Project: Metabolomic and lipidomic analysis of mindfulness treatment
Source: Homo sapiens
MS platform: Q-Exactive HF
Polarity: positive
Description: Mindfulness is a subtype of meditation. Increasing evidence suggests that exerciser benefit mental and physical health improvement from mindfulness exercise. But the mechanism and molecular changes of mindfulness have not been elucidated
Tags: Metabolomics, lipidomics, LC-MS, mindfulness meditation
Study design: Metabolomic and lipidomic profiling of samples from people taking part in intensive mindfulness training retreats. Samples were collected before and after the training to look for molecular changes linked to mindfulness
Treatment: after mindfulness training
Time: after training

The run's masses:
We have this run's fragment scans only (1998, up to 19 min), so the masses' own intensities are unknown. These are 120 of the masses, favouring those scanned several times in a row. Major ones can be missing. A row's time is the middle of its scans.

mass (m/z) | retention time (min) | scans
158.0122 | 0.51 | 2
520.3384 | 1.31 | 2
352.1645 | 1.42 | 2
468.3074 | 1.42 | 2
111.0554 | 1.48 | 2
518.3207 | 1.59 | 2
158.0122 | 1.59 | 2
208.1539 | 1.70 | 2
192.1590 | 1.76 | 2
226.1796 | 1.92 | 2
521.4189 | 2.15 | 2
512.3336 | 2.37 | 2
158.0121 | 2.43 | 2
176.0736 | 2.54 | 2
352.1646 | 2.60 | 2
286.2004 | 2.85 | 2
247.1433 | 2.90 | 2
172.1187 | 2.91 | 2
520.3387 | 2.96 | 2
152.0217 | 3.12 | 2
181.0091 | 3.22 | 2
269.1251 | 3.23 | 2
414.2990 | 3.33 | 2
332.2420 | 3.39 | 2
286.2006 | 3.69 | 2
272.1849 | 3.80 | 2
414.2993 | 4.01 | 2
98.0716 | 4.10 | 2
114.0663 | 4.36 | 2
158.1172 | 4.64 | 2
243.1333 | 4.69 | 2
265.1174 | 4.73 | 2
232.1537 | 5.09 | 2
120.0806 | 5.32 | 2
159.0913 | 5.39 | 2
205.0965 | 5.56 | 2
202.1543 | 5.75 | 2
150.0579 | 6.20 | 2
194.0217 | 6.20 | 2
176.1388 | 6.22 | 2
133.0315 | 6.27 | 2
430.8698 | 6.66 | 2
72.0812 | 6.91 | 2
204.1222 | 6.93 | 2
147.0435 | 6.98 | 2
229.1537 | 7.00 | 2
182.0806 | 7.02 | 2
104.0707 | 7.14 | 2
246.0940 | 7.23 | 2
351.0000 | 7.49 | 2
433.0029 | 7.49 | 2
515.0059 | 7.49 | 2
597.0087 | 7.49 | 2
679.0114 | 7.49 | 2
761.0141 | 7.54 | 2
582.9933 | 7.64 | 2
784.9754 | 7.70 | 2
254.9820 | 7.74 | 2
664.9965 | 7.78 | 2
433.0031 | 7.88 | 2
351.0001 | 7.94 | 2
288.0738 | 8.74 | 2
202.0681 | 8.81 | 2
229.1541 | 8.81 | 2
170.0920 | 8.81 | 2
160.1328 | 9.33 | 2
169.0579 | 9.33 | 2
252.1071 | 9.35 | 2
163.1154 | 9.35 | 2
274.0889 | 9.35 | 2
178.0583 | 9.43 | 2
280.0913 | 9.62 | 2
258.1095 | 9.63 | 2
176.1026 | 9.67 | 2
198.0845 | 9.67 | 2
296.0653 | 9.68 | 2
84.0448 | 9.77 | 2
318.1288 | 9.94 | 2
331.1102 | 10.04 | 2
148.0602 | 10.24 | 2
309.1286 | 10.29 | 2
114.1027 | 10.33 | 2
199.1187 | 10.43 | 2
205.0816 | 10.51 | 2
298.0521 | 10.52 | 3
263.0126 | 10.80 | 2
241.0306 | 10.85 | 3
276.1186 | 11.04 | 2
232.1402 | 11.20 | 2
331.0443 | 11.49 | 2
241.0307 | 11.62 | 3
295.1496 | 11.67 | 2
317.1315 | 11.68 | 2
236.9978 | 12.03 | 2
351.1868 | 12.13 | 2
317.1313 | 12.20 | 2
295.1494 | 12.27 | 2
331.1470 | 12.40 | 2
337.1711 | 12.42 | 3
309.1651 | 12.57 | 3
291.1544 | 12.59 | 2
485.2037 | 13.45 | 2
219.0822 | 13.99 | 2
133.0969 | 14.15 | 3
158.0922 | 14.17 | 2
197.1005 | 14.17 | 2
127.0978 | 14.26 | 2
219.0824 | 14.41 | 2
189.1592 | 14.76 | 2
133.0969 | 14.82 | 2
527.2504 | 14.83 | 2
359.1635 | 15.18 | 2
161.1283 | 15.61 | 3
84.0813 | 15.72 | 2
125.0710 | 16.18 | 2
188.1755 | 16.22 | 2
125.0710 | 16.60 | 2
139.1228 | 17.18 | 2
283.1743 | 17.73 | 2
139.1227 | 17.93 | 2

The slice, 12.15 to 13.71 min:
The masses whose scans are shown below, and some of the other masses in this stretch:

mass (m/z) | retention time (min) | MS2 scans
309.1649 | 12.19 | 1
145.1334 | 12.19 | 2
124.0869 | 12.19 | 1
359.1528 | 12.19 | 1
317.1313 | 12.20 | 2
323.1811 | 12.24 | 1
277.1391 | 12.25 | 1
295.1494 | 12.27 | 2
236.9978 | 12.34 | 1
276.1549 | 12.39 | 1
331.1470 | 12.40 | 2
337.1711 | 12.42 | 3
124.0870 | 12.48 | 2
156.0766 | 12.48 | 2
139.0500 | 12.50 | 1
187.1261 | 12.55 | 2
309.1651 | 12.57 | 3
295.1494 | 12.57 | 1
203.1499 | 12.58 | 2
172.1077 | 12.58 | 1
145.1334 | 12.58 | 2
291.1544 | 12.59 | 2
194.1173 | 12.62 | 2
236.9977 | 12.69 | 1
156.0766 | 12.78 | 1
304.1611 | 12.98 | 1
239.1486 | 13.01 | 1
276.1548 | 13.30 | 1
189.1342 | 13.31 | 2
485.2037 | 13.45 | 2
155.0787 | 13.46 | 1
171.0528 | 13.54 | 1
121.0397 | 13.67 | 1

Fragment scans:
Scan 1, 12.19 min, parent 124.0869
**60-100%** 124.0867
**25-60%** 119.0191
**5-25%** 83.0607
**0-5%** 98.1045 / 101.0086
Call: Best ion formula, uncertain: C6H10N3+. May be an in-source fragment.

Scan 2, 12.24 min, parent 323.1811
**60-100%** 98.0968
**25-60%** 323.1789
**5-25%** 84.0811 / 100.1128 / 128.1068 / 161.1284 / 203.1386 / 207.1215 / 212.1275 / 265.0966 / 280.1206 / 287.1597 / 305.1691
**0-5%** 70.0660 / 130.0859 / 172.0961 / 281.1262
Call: Precursor loses C6H10O5 to 161.1284. Fragments with one fitting formula: 161.1284 C7H17N2O2+, 100.1128 C6H14N+, 98.0968 C6H12N+, 84.0811 C5H10N+. Formula candidates: C13H27N2O7+, score 0.36.

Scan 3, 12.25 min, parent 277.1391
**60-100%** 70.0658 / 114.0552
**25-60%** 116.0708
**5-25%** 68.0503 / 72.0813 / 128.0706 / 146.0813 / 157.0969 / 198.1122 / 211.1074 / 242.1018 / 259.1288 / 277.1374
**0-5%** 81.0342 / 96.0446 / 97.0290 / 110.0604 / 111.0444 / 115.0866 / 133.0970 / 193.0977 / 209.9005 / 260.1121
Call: Ion formula C11H21N2O6+; adduct and structure open. Likely class: Carboxylic acids and derivatives.
Assigned peaks: 68.0503: C4H6N+; 70.0658: C4H8N+; 72.0813: C4H10N+; 114.0552: C5H8NO2+ (loss of C6H13NO4); 116.0708: C5H10NO2+ (loss of C6H11NO4); 128.0706: C6H10NO2+ (loss of C5H11NO4); 146.0813: C6H12NO3+ (loss of C5H9NO3); 157.0969: C7H13N2O2+ (loss of C4H8O4); 198.1122: C10H16NO3+ (loss of CH5NO3); 211.1074: C10H15N2O3+; 242.1018: C11H16NO5+ (loss of H2O + NH3); 259.1288: C11H19N2O5+ (loss of H2O); 277.1374: C11H21N2O6+ (precursor)
Chance of each structure for C11H22N2O7 [M+H-H2O]+: NC(CCCNCC(=O)C(O)C(O)C(O)CO)C(=O)O (in silico): 13%; NC(CCCNCC1(O)OCC(O)C(O)C1O)C(=O)O: 9%; NC(CCCNCC1(O)OC(CO)C(O)C1O)C(=O)O (in silico): 4%; NCCCC(NCC(=O)C(O)C(O)C(O)CO)C(=O)O: 4%; not listed: 70%

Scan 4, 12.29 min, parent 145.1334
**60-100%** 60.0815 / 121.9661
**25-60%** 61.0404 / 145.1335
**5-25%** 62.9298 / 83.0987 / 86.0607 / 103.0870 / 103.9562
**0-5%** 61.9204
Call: [M+H]+ of C7H16N2O; a weak lead is 1,3-Dipropan-2-ylurea, CC(C)NC(=O)NC(C)C or something close to it.
Assigned peaks: 60.0815: C3H10N+ (loss of C4H7NO); 86.0607: C4H8NO+ (loss of C3H9N); 103.0870: C4H11N2O+ (loss of C3H6); 145.1335: C7H17N2O+ (precursor)
Chance of each structure for C7H16N2O [M+H]+: 1,3-Dipropan-2-ylurea, CC(C)NC(=O)NC(C)C: 50%; not listed: 50%

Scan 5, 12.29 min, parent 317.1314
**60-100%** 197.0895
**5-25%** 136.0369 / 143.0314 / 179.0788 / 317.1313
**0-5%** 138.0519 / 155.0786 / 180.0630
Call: C11H22N2NaO7+; most likely C11H22N2O7 as [M+Na]+. No structure assigned.
Assigned peaks: 136.0369: C5H7NNaO2+ (loss of C6H15NO5); 143.0314: C4H8NaO4+ (loss of C7H14N2O3); 179.0788: C7H12N2NaO2+ (loss of C4H10O5); 197.0895: C7H14N2NaO3+ (loss of C4H8O4); 317.1313: C11H22N2NaO7+ (precursor)
Chance of each structure for C11H22N2O7 [M+Na]+: NC(CCCNC(C=O)C(O)C(O)C(O)CO)C(=O)O (in silico): 7%; NCCCC(NC(C=O)C(O)C(O)C(O)CO)C(=O)O (in silico): 7%; not listed: 86%

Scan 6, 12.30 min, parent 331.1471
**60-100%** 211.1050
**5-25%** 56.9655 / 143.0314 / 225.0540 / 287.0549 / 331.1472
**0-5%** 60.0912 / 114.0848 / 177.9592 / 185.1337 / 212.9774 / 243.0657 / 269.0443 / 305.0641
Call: Best ion formula, uncertain: C12H24N2NaO7+. A better scan would help confirm this.
Assigned peaks: 143.0314: C4H8NaO4+ (loss of C8H16N2O3); 211.1050: C8H16N2NaO3+ (loss of C4H8O4); 331.1472: C12H24N2NaO7+ (precursor)

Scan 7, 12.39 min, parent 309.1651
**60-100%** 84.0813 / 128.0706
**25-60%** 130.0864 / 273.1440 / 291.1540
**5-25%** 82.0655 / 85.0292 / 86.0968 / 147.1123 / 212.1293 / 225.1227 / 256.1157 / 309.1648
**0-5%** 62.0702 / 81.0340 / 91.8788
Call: Formula C12H24N2O7, ion [M+H]+. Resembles fructosyl-lysine (NC(CCCCNCC(=O)C(O)C(O)C(O)CO)C(=O)O) but not peak for peak; possibly an isomer.
Assigned peaks: 81.0340: C5H5O+; 82.0655: C5H8N+; 84.0813: C5H10N+; 85.0292: C4H5O2+; 86.0968: C5H12N+; 128.0706: C6H10NO2+ (loss of C6H15NO5); 130.0864: C6H12NO2+ (loss of C6H13NO5); 147.1123: C6H15N2O2+ (loss of C6H10O5); 212.1293: C11H18NO3+; 225.1227: C11H17N2O3+; 273.1440: C12H21N2O5+ (loss of 2 H2O); 309.1648: C12H25N2O7+ (precursor)

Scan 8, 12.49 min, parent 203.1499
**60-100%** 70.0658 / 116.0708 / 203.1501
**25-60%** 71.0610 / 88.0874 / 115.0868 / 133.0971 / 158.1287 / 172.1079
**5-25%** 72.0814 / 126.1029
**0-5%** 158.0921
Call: Putatively Symmetric dimethylarginine (C8H18N4O2, [M+H]+): CN=C(NC)NCCCC(N)C(=O)O Ambiguous: N,N-dimethylarginine (CN(C)C(=N)NCCCC(N)C(=O)O) fits too.
Assigned peaks: 70.0658: C4H8N+ (loss of C4H11N3O2); 71.0610: C3H7N2+ (loss of C5H12N2O2); 72.0814: C4H10N+ (loss of C4H9N3O2); 88.0874: C3H10N3+ (loss of C5H9NO2); 115.0868: C5H11N2O+ (loss of C3H8N2O); 116.0708: C5H10NO2+ (loss of C3H9N3); 126.1029: C6H12N3+ (loss of C2H7NO2); 133.0971: C5H13N2O2+ (loss of C3H6N2); 158.1287: C7H16N3O+ (loss of CH3NO); 172.1079: C7H14N3O2+ (loss of CH5N); 203.1501: C8H19N4O2+ (precursor)

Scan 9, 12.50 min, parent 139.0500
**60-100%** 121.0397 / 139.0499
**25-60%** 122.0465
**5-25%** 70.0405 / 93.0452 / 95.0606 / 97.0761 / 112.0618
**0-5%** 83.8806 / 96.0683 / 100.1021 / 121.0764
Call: [M+H]+ of C6H6N2O2; best candidate, uncertain: Urocanic acid, O=C(O)C=Cc1cnc[nH]1.
Assigned peaks: 93.0452: C5H5N2+ (loss of CH2O2); 95.0606: C5H7N2+ (loss of CO2); 121.0397: C6H5N2O+ (loss of H2O); 139.0499: C6H7N2O2+ (precursor)
Chance of each structure for C6H6N2O2 [M+H]+: Urocanic acid, O=C(O)C=Cc1cnc[nH]1: 65%; not listed: 35%

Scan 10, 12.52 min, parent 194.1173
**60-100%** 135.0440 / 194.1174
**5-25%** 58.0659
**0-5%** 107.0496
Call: [M]+ of C11H16NO2; best candidate, uncertain: (4-carboxyphenyl)methyl-trimethylazanium, C[N+](C)(C)Cc1ccc(C(=O)O)cc1.
Assigned peaks: 58.0659: C3H8N+ (loss of C8H8O2); 107.0496: C7H7O+ (loss of C4H9NO); 135.0440: C8H7O2+ (loss of C3H9N); 194.1174: C11H16NO2+ (precursor)
Chance of each structure for C11H16NO2 [M]+: (4-carboxyphenyl)methyl-trimethylazanium, C[N+](C)(C)Cc1ccc(C(=O)O)cc1: 58%; (3-carboxyphenyl)methyl-trimethylazanium, C[N+](C)(C)Cc1cccc(C(=O)O)c1: 6%; not listed: 36%

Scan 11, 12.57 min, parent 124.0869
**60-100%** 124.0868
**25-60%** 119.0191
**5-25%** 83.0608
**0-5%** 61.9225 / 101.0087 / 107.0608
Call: Best ion formula, uncertain: C6H10N3+. May be an in-source fragment.

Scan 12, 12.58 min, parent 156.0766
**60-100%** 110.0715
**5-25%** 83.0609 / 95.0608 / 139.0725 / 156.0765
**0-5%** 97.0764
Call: [M+H]+ of C6H9N3O2, probably histidine, NC(Cc1c[nH]cn1)C(=O)O.
Assigned peaks: 83.0609: C4H7N2+ (piece *Cc1c[nH]cn1); 95.0608: C5H7N2+ (loss of CH3NO2); 110.0715: C5H8N3+ histidine immonium; 156.0765: C6H10N3O2+ (precursor)
Chance of each structure for C6H9N3O2 [M+H]+: histidine, NC(Cc1c[nH]cn1)C(=O)O: 89%; not listed: 11%

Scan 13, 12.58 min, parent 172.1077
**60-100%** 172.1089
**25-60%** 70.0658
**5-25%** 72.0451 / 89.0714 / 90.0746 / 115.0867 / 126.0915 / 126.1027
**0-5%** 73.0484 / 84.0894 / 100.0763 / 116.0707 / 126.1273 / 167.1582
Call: Ion formula C7H14N3O2+; adduct and structure open.
Assigned peaks: 70.0658: C4H8N+ (loss of C3H6N2O2); 72.0451: C3H6NO+ (loss of C4H8N2O); 89.0714: C3H9N2O+ (loss of C4H5NO); 100.0763: C5H10NO+ (loss of C2H4N2O); 115.0867: C5H11N2O+ (loss of C2H3NO); 116.0707: C5H10NO2+ (loss of C2H4N2); 126.1027: C6H12N3+ (loss of CH2O2); 172.1089: C7H14N3O2+ (precursor)
Chance of each structure for C7H13N3O2 [M+H]+: N-(2-aminoacetyl)pyrrolidine-2-carboxamide, NCC(=O)NC(=O)C1CCCN1: 25%; not listed: 75%

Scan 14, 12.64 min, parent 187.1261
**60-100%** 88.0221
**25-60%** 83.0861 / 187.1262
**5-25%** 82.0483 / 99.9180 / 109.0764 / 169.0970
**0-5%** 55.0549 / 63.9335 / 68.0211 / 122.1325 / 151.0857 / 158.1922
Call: [M+H]+ of C9H18N2S; a weak lead is 3-cyclohexyl-1,1-dimethylthiourea, CN(C)C(=S)NC1CCCCC1 or something close to it.
Assigned peaks: 55.0549: C4H7+ (loss of C5H12N2S); 83.0861: C6H11+ (loss of C3H8N2S); 88.0221: C3H6NS+ (loss of C6H13N); 109.0764: C6H9N2+; 187.1262: C9H19N2S+ (precursor)
Chance of each structure for C9H18N2S [M+H]+: 3-cyclohexyl-1,1-dimethylthiourea, CN(C)C(=S)NC1CCCCC1: 44%; not listed: 56%

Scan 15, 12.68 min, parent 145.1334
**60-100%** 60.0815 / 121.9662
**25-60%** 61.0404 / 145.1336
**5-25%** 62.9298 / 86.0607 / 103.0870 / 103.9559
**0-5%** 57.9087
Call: [M+H]+ of C7H16N2O; a weak lead is 1,3-Dipropan-2-ylurea, CC(C)NC(=O)NC(C)C or something close to it.
Assigned peaks: 60.0815: C3H10N+ (loss of C4H7NO); 86.0607: C4H8NO+ (loss of C3H9N); 103.0870: C4H11N2O+ (loss of C3H6); 145.1336: C7H17N2O+ (precursor)
Chance of each structure for C7H16N2O [M+H]+: 1,3-Dipropan-2-ylurea, CC(C)NC(=O)NC(C)C: 50%; not listed: 50%

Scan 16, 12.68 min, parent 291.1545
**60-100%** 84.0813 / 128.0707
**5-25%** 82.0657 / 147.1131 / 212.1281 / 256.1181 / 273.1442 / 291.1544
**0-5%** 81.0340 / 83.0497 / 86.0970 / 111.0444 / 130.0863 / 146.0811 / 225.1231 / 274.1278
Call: This mass peaks at the same time as that of scan 7, and the two masses fit one molecule, C12H24N2O7, as [M+H]+ there and [M+H-H2O]+ here. The ion is then C12H23N2O6+.
Assigned peaks: 82.0657: C5H8N+; 84.0813: C5H10N+; 86.0970: C5H12N+; 111.0444: C6H7O2+ (loss of C6H16N2O4); 128.0707: C6H10NO2+ (loss of C6H13NO4); 130.0863: C6H12NO2+ (loss of C6H11NO4); 146.0811: C6H12NO3+ (loss of C6H11NO3); 147.1131: C6H15N2O2+ (loss of C6H8O4); 212.1281: C11H18NO3+ (loss of CH5NO3); 256.1181: C12H18NO5+ (loss of H2O + NH3); 273.1442: C12H21N2O5+ (loss of H2O); 291.1544: C12H23N2O6+ (precursor)

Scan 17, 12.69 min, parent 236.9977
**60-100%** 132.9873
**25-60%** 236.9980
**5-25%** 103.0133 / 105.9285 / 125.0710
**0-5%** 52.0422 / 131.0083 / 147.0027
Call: Likely inorganic or metal-containing ion. A better scan would help confirm this.

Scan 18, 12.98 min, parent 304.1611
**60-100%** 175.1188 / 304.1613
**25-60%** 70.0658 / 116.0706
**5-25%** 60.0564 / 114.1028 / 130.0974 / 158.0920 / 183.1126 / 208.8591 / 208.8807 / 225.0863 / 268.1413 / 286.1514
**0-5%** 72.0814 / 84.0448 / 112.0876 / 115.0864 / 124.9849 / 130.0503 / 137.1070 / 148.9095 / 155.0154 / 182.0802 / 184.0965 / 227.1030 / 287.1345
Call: C11H22N5O5+; most likely C11H21N5O5 as [M+H]+. No structure assigned. Likely class: Carboxylic acids and derivatives.
Assigned peaks: 70.0658: C4H8N+; 84.0448: C4H6NO+; 112.0876: C5H10N3+ (loss of C6H12N2O5); 114.1028: C5H12N3+ (loss of C6H10N2O5); 116.0706: C5H10NO2+ (loss of C6H12N4O3); 130.0503: C5H8NO3+ (loss of C6H14N4O2); 130.0974: C5H12N3O+ (loss of C6H10N2O4); 137.1070: C8H13N2+ (loss of C3H9N3O5); 158.0920: C6H12N3O2+ (loss of C5H10N2O3); 175.1188: C6H15N4O2+ (loss of C5H7NO3); 183.1126: C9H15N2O2+ (loss of C2H7N3O3); 268.1413: C11H18N5O3+ (loss of 2 H2O); 286.1514: C11H20N5O4+ (loss of H2O); 304.1613: C11H22N5O5+ (precursor)
Chance of each structure for C11H21N5O5 [M+H]+: gamma-Glutamylarginine, N=C(N)NCCCC(NC(=O)CCC(N)C(=O)O)C(=O)O: 45%; not listed: 55%

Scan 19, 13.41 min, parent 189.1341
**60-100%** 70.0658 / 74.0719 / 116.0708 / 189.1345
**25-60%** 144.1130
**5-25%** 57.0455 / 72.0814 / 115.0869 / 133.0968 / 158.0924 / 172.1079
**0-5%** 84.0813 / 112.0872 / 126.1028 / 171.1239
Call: [M+H]+, C7H16N4O2, CNC(=N)NCCCC(N)C(=O)O, Targinine [level 2].
Assigned peaks: 57.0455: C2H5N2+ (loss of C5H12N2O2); 70.0658: C4H8N+ (loss of C3H9N3O2); 72.0814: C4H10N+ (loss of C3H7N3O2); 112.0872: C5H10N3+ (loss of C2H7NO2); 115.0869: C5H11N2O+ (loss of C2H6N2O); 116.0708: C5H10NO2+ (piece *CCCC(N)C(=O)O); 126.1028: C6H12N3+ (loss of CH5NO2); 133.0968: C5H13N2O2+ (piece *NCCCC(N)C(=O)O); 144.1130: C6H14N3O+ (loss of CH3NO); 158.0924: C6H12N3O2+ (loss of CH5N); 171.1239: C7H15N4O+ (loss of H2O); 172.1079: C7H14N3O2+ (loss of NH3); 189.1345: C7H17N4O2+ (precursor)

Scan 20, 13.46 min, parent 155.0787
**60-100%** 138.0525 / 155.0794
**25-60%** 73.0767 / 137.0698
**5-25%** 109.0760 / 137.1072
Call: C5H12N2NaO2+; most likely C5H12N2O2 as [M+Na]+. No structure assigned.
Assigned peaks: 73.0767: C3H9N2+ (loss of C2H3NaO2); 138.0525: C5H9NNaO2+ (loss of NH3); 155.0794: C5H12N2NaO2+ (precursor)
Chance of each structure for C5H12N2O2 [M+Na]+: Ornithine, NCCCC(N)C(=O)O: 21%; 3,5-diaminopentanoic acid, NCCC(N)CC(=O)O: 13%; not listed: 66%

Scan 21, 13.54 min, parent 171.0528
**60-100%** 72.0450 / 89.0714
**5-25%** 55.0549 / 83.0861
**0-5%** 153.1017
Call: Elutes with scan 20, and together they fit one molecule, C5H12N2O2, as [M+Na]+ there and [M+K]+ here. [M+K]+ of C5H12N2O2; best candidate, uncertain: Ornithine, NCCCC(N)C(=O)O. Another ion of the same compound would help confirm this.
Assigned peaks: 55.0549: C4H7+ (loss of CH5KN2O2); 72.0450: C3H6NO+ (loss of C2H6KNO); 89.0714: C3H9N2O+ (loss of C2H3KO)

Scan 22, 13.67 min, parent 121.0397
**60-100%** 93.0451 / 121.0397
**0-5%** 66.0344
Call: Ion formula C6H5N2O+; adduct and structure open.
Assigned peaks: 66.0344: C4H4N+ (loss of C2HNO); 93.0451: C5H5N2+ (loss of CO); 121.0397: C6H5N2O+ (precursor)
Chance of each structure for C6H4N2O [M+H]+: 2-formylpyrrole-1-carbonitrile, N#Cn1cccc1C=O: 4%; pyrrolo[1,2-a]imidazol-5-one, O=C1C=Cc2nccn21: 4%; 5-formyl-1H-pyrrole-2-carbonitrile, N#Cc1ccc(C=O)[nH]1: 4%; not listed: 88%

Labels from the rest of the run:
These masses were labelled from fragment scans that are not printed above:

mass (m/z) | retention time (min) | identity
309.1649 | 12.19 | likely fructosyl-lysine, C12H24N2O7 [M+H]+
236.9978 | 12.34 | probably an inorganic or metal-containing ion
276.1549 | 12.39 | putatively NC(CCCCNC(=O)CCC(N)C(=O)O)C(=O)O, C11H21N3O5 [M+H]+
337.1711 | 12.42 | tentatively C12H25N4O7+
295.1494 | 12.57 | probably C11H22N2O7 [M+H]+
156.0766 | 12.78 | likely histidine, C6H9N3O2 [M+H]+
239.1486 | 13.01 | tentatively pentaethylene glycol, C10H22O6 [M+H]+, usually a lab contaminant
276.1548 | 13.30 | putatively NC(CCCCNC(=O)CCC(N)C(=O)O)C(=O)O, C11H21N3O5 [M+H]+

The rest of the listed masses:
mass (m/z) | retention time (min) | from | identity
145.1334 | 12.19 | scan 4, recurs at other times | tentatively 1,3-Dipropan-2-ylurea or an isomer, C7H16N2O [M+H]+, usually a lab contaminant (perhaps background, or a peak's tail)
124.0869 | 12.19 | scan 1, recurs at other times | tentatively C6H10N3+ (perhaps background, or a peak's tail)
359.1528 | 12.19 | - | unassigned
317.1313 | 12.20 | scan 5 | probably C11H22N2O7 [M+Na]+
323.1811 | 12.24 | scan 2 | unassigned
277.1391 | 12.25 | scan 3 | C11H21N2O6+
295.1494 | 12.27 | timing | probably [M+H]+ of the molecule that gives 317.1313 (C11H22N2O7)
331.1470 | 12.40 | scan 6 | tentatively C12H24N2NaO7+
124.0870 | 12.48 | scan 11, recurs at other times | tentatively C6H10N3+ (perhaps background, or a peak's tail)
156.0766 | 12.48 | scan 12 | likely histidine, C6H9N3O2 [M+H]+
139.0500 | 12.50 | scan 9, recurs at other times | tentatively Urocanic acid, C6H6N2O2 [M+H]+ (perhaps background, or a peak's tail)
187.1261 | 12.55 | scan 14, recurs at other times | tentatively 3-cyclohexyl-1,1-dimethylthiourea or an isomer, C9H18N2S [M+H]+ (perhaps background, or a peak's tail)
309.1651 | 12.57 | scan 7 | tentatively fructosyl-lysine or an isomer, C12H24N2O7 [M+H]+
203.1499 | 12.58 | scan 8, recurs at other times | putatively Symmetric dimethylarginine or an isomer, C8H18N4O2 [M+H]+ (perhaps background, or a peak's tail)
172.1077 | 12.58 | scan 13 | C7H14N3O2+
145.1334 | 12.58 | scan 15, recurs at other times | tentatively 1,3-Dipropan-2-ylurea or an isomer, C7H16N2O [M+H]+, usually a lab contaminant (perhaps background, or a peak's tail)
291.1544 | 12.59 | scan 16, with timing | probably [M+H-H2O]+ of the molecule that gives 309.1651 (tentatively fructosyl-lysine or an isomer)
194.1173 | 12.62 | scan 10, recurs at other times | tentatively (4-carboxyphenyl)methyl-trimethylazanium, C11H16NO2 [M]+, usually a lab contaminant (perhaps background, or a peak's tail)
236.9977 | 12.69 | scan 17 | probably an inorganic or metal-containing ion
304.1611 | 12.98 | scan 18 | probably C11H21N5O5 [M+H]+
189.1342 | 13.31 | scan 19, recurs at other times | putatively Targinine, C7H16N4O2 [M+H]+ (perhaps background, or a peak's tail)
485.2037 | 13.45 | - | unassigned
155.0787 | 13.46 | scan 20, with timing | probably [M+Na]+ of the molecule that gives 171.0528 (tentatively Ornithine)
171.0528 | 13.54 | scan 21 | tentatively Ornithine, C5H12N2O2 [M+K]+
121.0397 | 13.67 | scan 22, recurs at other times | C6H5N2O+ (perhaps background, or a peak's tail)

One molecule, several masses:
- At 12.20 min, 2 masses probably come from one molecule, C11H22N2O7: 317.1313 [M+Na]+ and 295.1494 [M+H]+.
- At 12.57 min, 2 masses probably come from one molecule, tentatively fructosyl-lysine or an isomer (C12H24N2O7): 309.1651 [M+H]+ and 291.1544 [M+H-H2O]+.
- At 13.54 min, 2 masses probably come from one molecule, tentatively Ornithine (C5H12N2O2): 171.0528 [M+K]+ and 155.0787 [M+Na]+.